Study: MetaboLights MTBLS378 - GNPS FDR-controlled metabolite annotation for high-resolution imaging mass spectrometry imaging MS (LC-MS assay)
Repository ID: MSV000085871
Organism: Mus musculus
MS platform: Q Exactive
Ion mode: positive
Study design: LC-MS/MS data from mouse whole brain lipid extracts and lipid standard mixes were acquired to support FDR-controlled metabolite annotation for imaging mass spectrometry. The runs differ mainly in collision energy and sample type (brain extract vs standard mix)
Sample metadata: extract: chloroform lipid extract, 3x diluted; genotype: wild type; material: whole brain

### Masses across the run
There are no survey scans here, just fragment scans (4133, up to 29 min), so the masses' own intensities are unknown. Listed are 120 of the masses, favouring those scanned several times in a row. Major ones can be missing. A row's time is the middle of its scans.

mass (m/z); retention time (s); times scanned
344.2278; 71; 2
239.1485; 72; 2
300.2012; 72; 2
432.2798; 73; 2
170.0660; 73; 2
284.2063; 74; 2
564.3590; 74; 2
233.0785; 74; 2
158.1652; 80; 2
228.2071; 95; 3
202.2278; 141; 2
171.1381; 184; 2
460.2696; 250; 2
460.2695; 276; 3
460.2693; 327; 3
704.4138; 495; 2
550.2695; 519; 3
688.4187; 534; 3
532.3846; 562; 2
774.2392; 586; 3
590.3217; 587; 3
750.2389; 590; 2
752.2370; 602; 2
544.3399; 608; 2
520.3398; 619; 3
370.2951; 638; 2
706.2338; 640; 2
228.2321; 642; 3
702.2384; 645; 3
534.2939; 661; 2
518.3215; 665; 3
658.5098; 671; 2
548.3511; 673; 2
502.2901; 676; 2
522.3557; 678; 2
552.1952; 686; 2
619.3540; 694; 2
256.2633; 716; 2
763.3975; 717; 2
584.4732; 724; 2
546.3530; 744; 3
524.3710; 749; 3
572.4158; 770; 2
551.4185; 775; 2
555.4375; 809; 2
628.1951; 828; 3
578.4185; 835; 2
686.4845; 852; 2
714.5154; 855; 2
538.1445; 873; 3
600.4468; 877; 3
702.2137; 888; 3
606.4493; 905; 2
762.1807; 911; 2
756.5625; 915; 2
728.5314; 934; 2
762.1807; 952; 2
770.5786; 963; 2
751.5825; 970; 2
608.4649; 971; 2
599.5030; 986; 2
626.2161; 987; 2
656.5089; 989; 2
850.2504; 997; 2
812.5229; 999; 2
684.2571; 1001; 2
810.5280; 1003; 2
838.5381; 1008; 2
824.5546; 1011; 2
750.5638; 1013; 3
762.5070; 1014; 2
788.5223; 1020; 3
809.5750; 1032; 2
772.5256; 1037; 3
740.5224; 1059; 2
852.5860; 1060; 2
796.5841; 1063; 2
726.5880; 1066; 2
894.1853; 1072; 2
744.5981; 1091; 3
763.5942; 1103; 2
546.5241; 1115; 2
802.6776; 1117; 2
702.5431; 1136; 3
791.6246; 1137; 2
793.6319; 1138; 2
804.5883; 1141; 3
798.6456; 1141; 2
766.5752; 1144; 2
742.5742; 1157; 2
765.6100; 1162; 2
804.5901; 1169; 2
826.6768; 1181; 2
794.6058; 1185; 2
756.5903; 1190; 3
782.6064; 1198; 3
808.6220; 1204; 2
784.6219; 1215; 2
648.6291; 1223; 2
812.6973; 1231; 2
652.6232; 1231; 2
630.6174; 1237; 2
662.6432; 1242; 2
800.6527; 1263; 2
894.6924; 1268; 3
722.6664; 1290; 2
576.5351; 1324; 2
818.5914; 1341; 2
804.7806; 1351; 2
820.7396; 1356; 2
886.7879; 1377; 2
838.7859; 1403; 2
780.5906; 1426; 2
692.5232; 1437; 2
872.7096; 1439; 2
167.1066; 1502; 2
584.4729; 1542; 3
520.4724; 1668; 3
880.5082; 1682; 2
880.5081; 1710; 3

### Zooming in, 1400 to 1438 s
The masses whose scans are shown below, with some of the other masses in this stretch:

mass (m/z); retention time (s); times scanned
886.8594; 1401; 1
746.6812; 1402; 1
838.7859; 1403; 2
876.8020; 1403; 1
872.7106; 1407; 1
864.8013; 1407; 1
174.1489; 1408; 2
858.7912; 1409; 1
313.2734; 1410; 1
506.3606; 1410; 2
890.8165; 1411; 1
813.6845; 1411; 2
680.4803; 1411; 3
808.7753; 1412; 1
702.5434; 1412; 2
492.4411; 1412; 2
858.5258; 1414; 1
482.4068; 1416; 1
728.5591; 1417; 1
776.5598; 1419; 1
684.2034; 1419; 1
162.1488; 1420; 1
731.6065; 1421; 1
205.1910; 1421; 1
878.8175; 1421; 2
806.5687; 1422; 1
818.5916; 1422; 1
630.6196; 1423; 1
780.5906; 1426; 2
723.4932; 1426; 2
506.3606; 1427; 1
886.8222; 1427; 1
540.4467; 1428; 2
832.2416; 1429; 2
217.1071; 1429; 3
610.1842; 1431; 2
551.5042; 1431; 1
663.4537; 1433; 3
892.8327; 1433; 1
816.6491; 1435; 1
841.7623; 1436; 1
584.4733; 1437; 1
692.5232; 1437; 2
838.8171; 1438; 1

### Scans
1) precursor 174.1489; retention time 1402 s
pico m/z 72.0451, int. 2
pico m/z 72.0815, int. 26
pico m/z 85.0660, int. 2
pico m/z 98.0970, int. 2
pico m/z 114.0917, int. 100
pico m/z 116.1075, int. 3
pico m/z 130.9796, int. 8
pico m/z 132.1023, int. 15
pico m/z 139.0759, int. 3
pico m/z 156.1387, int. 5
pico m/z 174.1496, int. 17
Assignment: Ion C9H20NO2+, likely [M+H]+ of C9H19NO2; structure open. Confidence 0.98.
Assigned peaks: 72.0815 C4H10N+ | 114.0917 C6H12NO+ (C3H8O lost) | 132.1023 C6H14NO2+ (C3H6 lost) | 156.1387 C9H18NO+ (H2O lost) | 174.1496 C9H20NO2+ precursor
Chance of each structure for C9H19NO2 [M+H]+: CC(=O)CC(C)NC(C)(C)CO (in silico): 14% | not listed: 86%

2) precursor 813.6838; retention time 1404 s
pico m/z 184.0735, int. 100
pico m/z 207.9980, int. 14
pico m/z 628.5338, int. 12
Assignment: Lipid: SM 42:2;O2 (C47H93N2O6P, [M+H]+). Only the total of carbons and double bonds is known.

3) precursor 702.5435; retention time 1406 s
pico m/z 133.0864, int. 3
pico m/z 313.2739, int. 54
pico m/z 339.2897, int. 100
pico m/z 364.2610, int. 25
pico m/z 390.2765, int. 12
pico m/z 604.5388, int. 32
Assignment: The ion is C39H77NO7P+. Confidence 1.00.
Assigned peaks: 313.2739 C19H37O3+ | 339.2897 C21H39O3+ | 364.2610 C18H39NO4P+ | 390.2765 C20H41NO4P+

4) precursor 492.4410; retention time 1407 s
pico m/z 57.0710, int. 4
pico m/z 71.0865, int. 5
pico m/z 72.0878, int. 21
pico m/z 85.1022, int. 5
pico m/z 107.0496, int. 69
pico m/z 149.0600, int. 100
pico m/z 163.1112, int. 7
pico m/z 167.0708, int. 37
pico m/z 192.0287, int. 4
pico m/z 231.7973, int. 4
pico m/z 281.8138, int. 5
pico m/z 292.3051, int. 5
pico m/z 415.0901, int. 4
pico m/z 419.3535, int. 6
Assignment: [M+NH4]+ of C31H54O3; a weak lead is octadecyl 3-(3-tert-butyl-4-hydroxyphenyl)propanoate, CCCCCCCCCCCCCCCCCCOC(=O)CCc1ccc(O)c(C(C)(C)C)c1 or something close to it. Confidence 0.52.
Assigned peaks: 71.0865 C5H11+ | 85.1022 C6H13+ | 107.0496 C7H7O+ | 149.0600 C9H9O2+ | 163.1112 C11H15O+ | 167.0708 C9H11O3+ | 419.3535 C27H47O3+ (C4H11N lost)
Chance of each structure for C31H54O3 [M+NH4]+: octadecyl 3-(3-tert-butyl-4-hydroxyphenyl)propanoate, CCCCCCCCCCCCCCCCCCOC(=O)CCc1ccc(O)c(C(C)(C)C)c1: 48% | tetradecyl 3-(3,5-ditert-butyl-4-hydroxyphenyl)propanoate, CCCCCCCCCCCCCCOC(=O)CCc1cc(C(C)(C)C)c(O)c(C(C)(C)C)c1: 4% | not listed: 48%

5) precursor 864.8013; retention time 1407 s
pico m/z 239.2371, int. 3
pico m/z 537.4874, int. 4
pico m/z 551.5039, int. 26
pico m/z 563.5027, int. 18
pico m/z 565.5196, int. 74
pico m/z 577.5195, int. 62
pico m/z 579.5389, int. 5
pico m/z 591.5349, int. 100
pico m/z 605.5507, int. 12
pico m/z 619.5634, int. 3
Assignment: Level 3: TG 51:1 | C54H102O6 | [M+NH4]+. Sum composition; the individual chains are not resolved.
Assigned peaks: 537.4874 C34H65O4+ | 551.5039 C35H67O4+ | 563.5027 C36H67O4+ | 565.5196 C36H69O4+ | 577.5195 C37H69O4+ | 591.5349 C38H71O4+ | 605.5507 C39H73O4+

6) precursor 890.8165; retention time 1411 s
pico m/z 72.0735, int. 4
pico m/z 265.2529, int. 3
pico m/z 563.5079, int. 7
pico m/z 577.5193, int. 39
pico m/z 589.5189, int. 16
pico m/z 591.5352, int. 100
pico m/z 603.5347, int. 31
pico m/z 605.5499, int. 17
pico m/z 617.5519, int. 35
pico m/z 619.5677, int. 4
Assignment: [M+NH4]+ of TG 53:2, C56H104O6 (rule-based lipid annotation). Sum composition; the individual chains are not resolved.
Assigned peaks: 577.5193 C37H69O4+ | 589.5189 C38H69O4+ | 591.5352 C38H71O4+ | 603.5347 C39H71O4+ | 605.5499 C39H73O4+ | 617.5519 C40H73O4+ | 619.5677 C40H75O4+

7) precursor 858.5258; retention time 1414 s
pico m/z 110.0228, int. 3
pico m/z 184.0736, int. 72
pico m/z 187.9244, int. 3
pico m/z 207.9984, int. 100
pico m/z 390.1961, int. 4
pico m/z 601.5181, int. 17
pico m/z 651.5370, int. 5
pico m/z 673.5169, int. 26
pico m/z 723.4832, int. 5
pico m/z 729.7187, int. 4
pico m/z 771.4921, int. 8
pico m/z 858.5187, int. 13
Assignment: Ion C46H78NNaO10P+, likely [M+Na]+ of C46H78NO10P; structure open. Confidence 0.93. Likely class: Glycerophospholipids.
Assigned peaks: 207.9984 C3H8NNaO6P+ | 651.5370 C43H71O4+ | 858.5187 C46H78NNaO10P+ precursor

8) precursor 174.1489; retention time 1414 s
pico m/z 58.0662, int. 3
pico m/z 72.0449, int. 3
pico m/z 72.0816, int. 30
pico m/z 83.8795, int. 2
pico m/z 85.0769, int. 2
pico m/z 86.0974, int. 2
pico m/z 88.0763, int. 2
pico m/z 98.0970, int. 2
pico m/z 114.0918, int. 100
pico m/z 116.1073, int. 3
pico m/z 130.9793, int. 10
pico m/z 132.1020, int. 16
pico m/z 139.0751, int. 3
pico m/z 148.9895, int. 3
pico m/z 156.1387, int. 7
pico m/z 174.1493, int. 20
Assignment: Ion C9H20NO2+, likely [M+H]+ of C9H19NO2; structure open. Confidence 0.97.
Assigned peaks: 72.0816 C4H10N+ | 114.0918 C6H12NO+ (C3H8O lost) | 132.1020 C6H14NO2+ (C3H6 lost) | 156.1387 C9H18NO+ (H2O lost) | 174.1493 C9H20NO2+ precursor
Chance of each structure for C9H19NO2 [M+H]+: CC(=O)CC(C)NC(C)(C)CO (in silico): 14% | not listed: 86%

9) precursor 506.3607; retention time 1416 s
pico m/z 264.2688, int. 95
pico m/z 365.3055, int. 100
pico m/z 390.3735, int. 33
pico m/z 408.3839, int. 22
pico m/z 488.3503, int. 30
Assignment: Lipid CerP 26:1;O2 (C26H52NO6P, [M+H]+); chains and positions are not fixed. Confidence 0.92.
Assigned peaks: 264.2688 C18H34N+ | 365.3055 C23H41O3+ | 408.3839 C26H50NO2+ (H3PO4 lost) | 488.3503 C26H51NO5P+ (H2O lost)

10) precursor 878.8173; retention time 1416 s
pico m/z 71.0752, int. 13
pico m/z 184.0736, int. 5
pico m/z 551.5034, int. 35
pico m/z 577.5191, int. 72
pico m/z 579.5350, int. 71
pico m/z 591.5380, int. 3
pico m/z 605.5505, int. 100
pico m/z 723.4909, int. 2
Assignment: triacylglycerol; TG 52:1; C55H104O6; [M+NH4]+.
Assigned peaks: 551.5034 C35H67O4+ | 577.5191 C37H69O4+ | 579.5350 C37H71O4+ | 605.5505 C39H73O4+

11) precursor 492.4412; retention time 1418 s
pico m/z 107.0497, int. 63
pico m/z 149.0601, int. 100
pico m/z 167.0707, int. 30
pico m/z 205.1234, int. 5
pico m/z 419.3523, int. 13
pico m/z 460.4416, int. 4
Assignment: The ion is C31H58NO3+. Confidence 1.00.
Assigned peaks: 107.0497 C7H7O+ | 149.0601 C9H9O2+ | 167.0707 C9H11O3+ | 205.1234 C13H17O2+ | 419.3523 C27H47O3+ (C4H11N lost)

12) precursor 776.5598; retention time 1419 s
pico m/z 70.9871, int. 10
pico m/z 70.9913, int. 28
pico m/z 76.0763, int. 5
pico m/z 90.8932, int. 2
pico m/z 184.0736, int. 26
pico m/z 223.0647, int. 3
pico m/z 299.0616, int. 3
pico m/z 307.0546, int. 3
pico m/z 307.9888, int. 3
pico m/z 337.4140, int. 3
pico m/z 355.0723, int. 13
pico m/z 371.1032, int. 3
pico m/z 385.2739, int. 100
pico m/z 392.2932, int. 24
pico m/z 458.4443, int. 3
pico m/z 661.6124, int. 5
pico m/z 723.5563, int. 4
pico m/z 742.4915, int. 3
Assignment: The ion is C45H79NO7P+. Confidence 1.00.
Assigned peaks: 76.0763 C3H10NO+ | 385.2739 C25H37O3+ | 392.2932 C20H43NO4P+

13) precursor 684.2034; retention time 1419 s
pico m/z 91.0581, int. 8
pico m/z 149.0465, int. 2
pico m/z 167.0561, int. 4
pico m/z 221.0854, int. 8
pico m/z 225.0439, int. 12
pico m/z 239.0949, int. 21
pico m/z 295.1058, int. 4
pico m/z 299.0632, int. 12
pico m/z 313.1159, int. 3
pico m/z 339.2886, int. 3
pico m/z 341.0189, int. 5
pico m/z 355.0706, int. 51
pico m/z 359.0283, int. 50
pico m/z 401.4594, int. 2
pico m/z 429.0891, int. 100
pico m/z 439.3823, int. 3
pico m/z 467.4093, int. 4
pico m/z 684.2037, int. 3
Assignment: Likely siloxane background ion. Confidence 0.95.

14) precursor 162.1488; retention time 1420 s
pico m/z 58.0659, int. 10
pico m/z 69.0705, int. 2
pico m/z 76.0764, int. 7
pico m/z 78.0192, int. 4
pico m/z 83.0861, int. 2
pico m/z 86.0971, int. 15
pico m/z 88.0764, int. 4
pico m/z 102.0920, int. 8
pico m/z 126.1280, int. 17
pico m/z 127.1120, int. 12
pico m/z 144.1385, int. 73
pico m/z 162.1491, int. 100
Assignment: The ion is C8H20NO2+. Confidence 0.99.
Assigned peaks: 58.0659 C3H8N+ | 76.0764 C3H10NO+ (C5H10O lost) | 86.0971 C5H12N+ (C3H8O2 lost) | 88.0764 C4H10NO+ (C4H10O lost) | 102.0920 C5H12NO+ (C3H8O lost) | 126.1280 C8H16N+ (2 H2O lost) | 127.1120 C8H15O+ (H2O + NH3 lost) | 144.1385 C8H18NO+ (H2O lost) | 162.1491 C8H20NO2+ precursor

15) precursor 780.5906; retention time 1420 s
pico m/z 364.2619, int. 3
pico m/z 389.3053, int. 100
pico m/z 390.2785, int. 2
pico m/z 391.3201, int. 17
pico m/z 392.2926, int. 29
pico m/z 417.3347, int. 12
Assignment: The ion is C45H83NO7P+. Confidence 1.00.
Assigned peaks: 389.3053 C25H41O3+ | 391.3201 C25H43O3+ | 392.2926 C20H43NO4P+

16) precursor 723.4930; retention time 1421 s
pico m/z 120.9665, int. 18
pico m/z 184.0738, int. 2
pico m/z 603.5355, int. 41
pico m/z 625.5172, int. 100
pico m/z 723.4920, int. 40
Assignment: Ion C39H73NaO8P+, likely [M+Na]+ of C39H73O8P; structure open. Confidence 0.97.
Assigned peaks: 603.5355 C37H72NaO4+ | 625.5172 C39H70NaO4+ (H3PO4 lost) | 723.4920 C39H73NaO8P+ precursor

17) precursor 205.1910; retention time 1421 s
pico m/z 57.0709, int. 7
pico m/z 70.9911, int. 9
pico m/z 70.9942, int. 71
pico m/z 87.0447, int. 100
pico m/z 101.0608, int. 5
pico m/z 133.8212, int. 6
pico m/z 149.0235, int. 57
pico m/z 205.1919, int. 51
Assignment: Ion formula probably C10H25N2O2+. Another ion of the same compound would help confirm this.

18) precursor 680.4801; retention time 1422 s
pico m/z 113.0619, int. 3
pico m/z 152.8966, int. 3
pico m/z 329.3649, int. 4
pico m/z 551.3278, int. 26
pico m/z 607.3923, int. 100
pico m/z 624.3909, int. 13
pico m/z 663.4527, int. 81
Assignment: Tentatively Tris(2,4-di-tert-butylphenyl)phosphate, CC(C)(C)c1ccc(OP(=O)(Oc2ccc(C(C)(C)C)cc2C(C)(C)C)Oc2ccc(C(C)(C)C)cc2C(C)(C)C)c(C(C)(C)C)c1 (C42H63O4P, [M+NH4]+). This scan alone may not settle the call. Confidence 0.69.
Assigned peaks: 551.3278 C34H48O4P+ | 607.3923 C38H56O4P+ (C4H11N lost) | 663.4527 C42H64O4P+ (NH3 lost)
Chance of each structure for C42H63O4P [M+NH4]+: Tris(2,4-di-tert-butylphenyl)phosphate, CC(C)(C)c1ccc(OP(=O)(Oc2ccc(C(C)(C)C)cc2C(C)(C)C)Oc2ccc(C(C)(C)C)cc2C(C)(C)C)c(C(C)(C)C)c1: 69% | not listed: 31%

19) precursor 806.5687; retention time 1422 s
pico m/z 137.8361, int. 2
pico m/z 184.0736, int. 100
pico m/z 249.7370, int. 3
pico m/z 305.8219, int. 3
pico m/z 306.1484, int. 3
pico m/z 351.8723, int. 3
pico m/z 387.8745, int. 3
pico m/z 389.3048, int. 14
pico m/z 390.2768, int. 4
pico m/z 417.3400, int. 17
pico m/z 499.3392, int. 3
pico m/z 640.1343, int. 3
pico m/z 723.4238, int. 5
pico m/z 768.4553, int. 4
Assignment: Fragments are those of a phosphatidylcholine. Mass fits PC 38:6, C46H80NO8P, as [M+H]+. Sum composition; the individual chains are not resolved.
Assigned peaks: 389.3048 C25H41O3+ | 390.2768 C20H41NO4P+ | 417.3400 C30H43N+•

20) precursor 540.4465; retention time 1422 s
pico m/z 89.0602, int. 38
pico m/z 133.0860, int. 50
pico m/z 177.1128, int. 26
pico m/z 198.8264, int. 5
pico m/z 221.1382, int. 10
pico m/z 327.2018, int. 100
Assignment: [M+NH4]+ of C28H58O8; a weak lead is CCCCCCCCCCCCCCOCCOCCOCCOCCOCCOCCOCCO or something close to it. Confidence 0.59. Likely class: Organooxygen compounds.
Assigned peaks: 327.2018 C14H31O8+

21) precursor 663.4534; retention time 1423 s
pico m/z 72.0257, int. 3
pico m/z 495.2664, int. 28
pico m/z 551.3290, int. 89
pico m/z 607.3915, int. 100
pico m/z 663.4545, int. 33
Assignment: Likely Tris(2,4-di-tert-butylphenyl)phosphate, CC(C)(C)c1ccc(OP(=O)(Oc2ccc(C(C)(C)C)cc2C(C)(C)C)Oc2ccc(C(C)(C)C)cc2C(C)(C)C)c(C(C)(C)C)c1 (C42H63O4P, [M+H]+). Confidence 0.78. Likely class: Organic phosphoric acids and derivatives.
Assigned peaks: 495.2664 C30H40O4P+ | 551.3290 C34H48O4P+ | 607.3915 C38H56O4P+ (C4H8 lost) | 663.4545 C42H64O4P+ precursor
Chance of each structure for C42H63O4P [M+H]+: Tris(2,4-di-tert-butylphenyl)phosphate, CC(C)(C)c1ccc(OP(=O)(Oc2ccc(C(C)(C)C)cc2C(C)(C)C)Oc2ccc(C(C)(C)C)cc2C(C)(C)C)c(C(C)(C)C)c1: 78% | not listed: 22%

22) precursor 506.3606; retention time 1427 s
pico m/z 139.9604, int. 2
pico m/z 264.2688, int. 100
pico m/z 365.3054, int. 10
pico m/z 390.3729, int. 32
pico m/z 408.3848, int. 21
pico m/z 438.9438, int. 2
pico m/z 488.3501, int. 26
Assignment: Probably CerP 26:1;O2, C26H52NO6P, as [M+H]+. Confidence 0.78.
Assigned peaks: 264.2688 C18H34N+ | 365.3054 C23H41O3+ | 408.3848 C26H50NO2+ (H3PO4 lost) | 488.3501 C26H51NO5P+ (H2O lost)

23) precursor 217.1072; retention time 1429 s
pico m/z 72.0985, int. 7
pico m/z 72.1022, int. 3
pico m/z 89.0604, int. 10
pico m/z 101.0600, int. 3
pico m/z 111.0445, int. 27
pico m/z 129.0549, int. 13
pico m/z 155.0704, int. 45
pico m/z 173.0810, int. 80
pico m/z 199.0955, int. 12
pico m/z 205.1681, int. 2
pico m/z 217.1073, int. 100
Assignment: Tentatively Lactone G (AA-DEG), O=C1CCCCC(=O)OCCOCCO1 (C10H16O5, [M+H]+). This scan alone may not settle the call. Confidence 0.58.
Assigned peaks: 89.0604 C4H9O2+ | 111.0445 C6H7O2+ | 129.0549 C6H9O3+ (C4H8O2 lost) | 155.0704 C8H11O3+ (C2H6O2 lost) | 173.0810 C8H13O4+ (C2H4O lost) | 217.1073 C10H17O5+ precursor
Chance of each structure for C10H16O5 [M+H]+: Lactone G (AA-DEG), O=C1CCCCC(=O)OCCOCCO1: 58% | not listed: 42%

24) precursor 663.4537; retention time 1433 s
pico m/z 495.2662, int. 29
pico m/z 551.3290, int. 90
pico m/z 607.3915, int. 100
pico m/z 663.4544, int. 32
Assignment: Likely Tris(2,4-di-tert-butylphenyl)phosphate, CC(C)(C)c1ccc(OP(=O)(Oc2ccc(C(C)(C)C)cc2C(C)(C)C)Oc2ccc(C(C)(C)C)cc2C(C)(C)C)c(C(C)(C)C)c1 (C42H63O4P, [M+H]+). Confidence 0.78.
Assigned peaks: 495.2662 C30H40O4P+ | 551.3290 C34H48O4P+ | 607.3915 C38H56O4P+ (C4H8 lost) | 663.4544 C42H64O4P+ precursor
Chance of each structure for C42H63O4P [M+H]+: Tris(2,4-di-tert-butylphenyl)phosphate, CC(C)(C)c1ccc(OP(=O)(Oc2ccc(C(C)(C)C)cc2C(C)(C)C)Oc2ccc(C(C)(C)C)cc2C(C)(C)C)c(C(C)(C)C)c1: 78% | not listed: 22%

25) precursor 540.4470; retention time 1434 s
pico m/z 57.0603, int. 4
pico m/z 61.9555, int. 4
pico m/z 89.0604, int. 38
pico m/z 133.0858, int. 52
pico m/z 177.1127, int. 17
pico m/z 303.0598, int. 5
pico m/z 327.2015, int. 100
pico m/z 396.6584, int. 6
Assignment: [M+NH4]+ of C28H58O8; a weak lead is CCCCCCCCCCCCCCOCCOCCOCCOCCOCCOCCOCCO or something close to it. Confidence 0.59.
Assigned peaks: 327.2015 C14H31O8+

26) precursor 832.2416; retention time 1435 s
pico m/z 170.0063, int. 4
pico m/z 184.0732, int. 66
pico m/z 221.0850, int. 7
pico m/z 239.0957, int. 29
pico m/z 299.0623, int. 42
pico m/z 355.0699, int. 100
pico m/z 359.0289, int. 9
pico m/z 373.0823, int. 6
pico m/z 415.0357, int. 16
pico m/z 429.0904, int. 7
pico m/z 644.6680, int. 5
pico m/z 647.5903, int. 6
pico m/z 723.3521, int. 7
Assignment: Likely siloxane background ion. Confidence 0.95.

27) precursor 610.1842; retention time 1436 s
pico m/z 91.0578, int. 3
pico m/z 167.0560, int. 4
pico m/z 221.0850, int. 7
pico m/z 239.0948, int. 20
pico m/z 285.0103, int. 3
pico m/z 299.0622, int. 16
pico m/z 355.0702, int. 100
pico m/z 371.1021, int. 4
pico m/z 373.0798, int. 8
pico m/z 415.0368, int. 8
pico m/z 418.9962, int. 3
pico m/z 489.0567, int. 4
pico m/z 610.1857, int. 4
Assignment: Likely siloxane background ion. Confidence 0.95.

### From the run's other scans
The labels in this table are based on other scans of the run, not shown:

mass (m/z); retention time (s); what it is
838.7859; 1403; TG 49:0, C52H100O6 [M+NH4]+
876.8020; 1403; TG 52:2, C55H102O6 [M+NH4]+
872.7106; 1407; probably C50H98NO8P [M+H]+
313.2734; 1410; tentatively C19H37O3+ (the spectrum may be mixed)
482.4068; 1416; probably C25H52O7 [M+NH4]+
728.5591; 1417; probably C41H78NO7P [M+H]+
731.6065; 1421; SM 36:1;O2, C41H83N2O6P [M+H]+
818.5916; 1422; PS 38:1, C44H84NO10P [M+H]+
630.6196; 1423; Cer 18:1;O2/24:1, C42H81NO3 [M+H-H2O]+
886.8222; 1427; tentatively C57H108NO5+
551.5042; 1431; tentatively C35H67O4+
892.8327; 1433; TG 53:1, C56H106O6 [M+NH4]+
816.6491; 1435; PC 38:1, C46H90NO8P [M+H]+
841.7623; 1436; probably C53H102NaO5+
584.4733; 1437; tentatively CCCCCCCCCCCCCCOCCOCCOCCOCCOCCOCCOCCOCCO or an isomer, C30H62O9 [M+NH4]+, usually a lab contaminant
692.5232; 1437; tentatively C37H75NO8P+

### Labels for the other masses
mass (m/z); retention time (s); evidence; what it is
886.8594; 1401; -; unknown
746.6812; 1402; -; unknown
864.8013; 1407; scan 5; TG 51:1, C54H102O6 [M+NH4]+
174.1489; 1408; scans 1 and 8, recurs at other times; probably C9H19NO2 [M+H]+ (perhaps background, or a peak's tail)
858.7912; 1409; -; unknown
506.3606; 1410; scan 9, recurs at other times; CerP 26:1;O2, C26H52NO6P [M+H]+ (perhaps background, or a peak's tail)
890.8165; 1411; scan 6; TG 53:2, C56H104O6 [M+NH4]+
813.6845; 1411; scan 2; SM 42:2;O2, C47H93N2O6P [M+H]+
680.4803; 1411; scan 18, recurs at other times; tentatively Tris(2,4-di-tert-butylphenyl)phosphate, C42H63O4P [M+NH4]+, usually a lab contaminant (perhaps background, or a peak's tail)
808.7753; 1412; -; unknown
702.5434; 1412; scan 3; C39H77NO7P+
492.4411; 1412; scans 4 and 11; tentatively octadecyl 3-(3-tert-butyl-4-hydroxyphenyl)propanoate or an isomer, C31H54O3 [M+NH4]+, usually a lab contaminant
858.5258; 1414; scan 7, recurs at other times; probably C46H78NO10P [M+Na]+ (perhaps background, or a peak's tail)
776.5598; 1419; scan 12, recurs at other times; C45H79NO7P+ (perhaps background, or a peak's tail)
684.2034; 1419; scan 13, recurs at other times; probably a siloxane background ion (perhaps background, or a peak's tail)
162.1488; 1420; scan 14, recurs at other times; C8H20NO2+ (perhaps background, or a peak's tail)
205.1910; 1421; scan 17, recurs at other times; tentatively C10H25N2O2+ (perhaps background, or a peak's tail)
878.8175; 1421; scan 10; TG 52:1, C55H104O6 [M+NH4]+
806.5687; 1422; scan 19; PC 38:6, C46H80NO8P [M+H]+
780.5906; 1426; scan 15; C45H83NO7P+
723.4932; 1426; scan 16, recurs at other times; probably C39H73O8P [M+Na]+ (perhaps background, or a peak's tail)
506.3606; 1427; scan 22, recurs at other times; likely CerP 26:1;O2, C26H52NO6P [M+H]+, often an added standard (perhaps background, or a peak's tail)
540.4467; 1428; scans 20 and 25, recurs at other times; tentatively CCCCCCCCCCCCCCOCCOCCOCCOCCOCCOCCOCCO or an isomer, C28H58O8 [M+NH4]+, usually a lab contaminant (perhaps background, or a peak's tail)
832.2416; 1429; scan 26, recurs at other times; probably a siloxane background ion (perhaps background, or a peak's tail)
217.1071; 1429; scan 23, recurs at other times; tentatively Lactone G (AA-DEG), C10H16O5 [M+H]+, usually a lab contaminant (perhaps background, or a peak's tail)
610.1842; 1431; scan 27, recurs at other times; probably a siloxane background ion (perhaps background, or a peak's tail)
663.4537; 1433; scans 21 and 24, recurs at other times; likely Tris(2,4-di-tert-butylphenyl)phosphate, C42H63O4P [M+H]+, usually a lab contaminant (perhaps background, or a peak's tail)
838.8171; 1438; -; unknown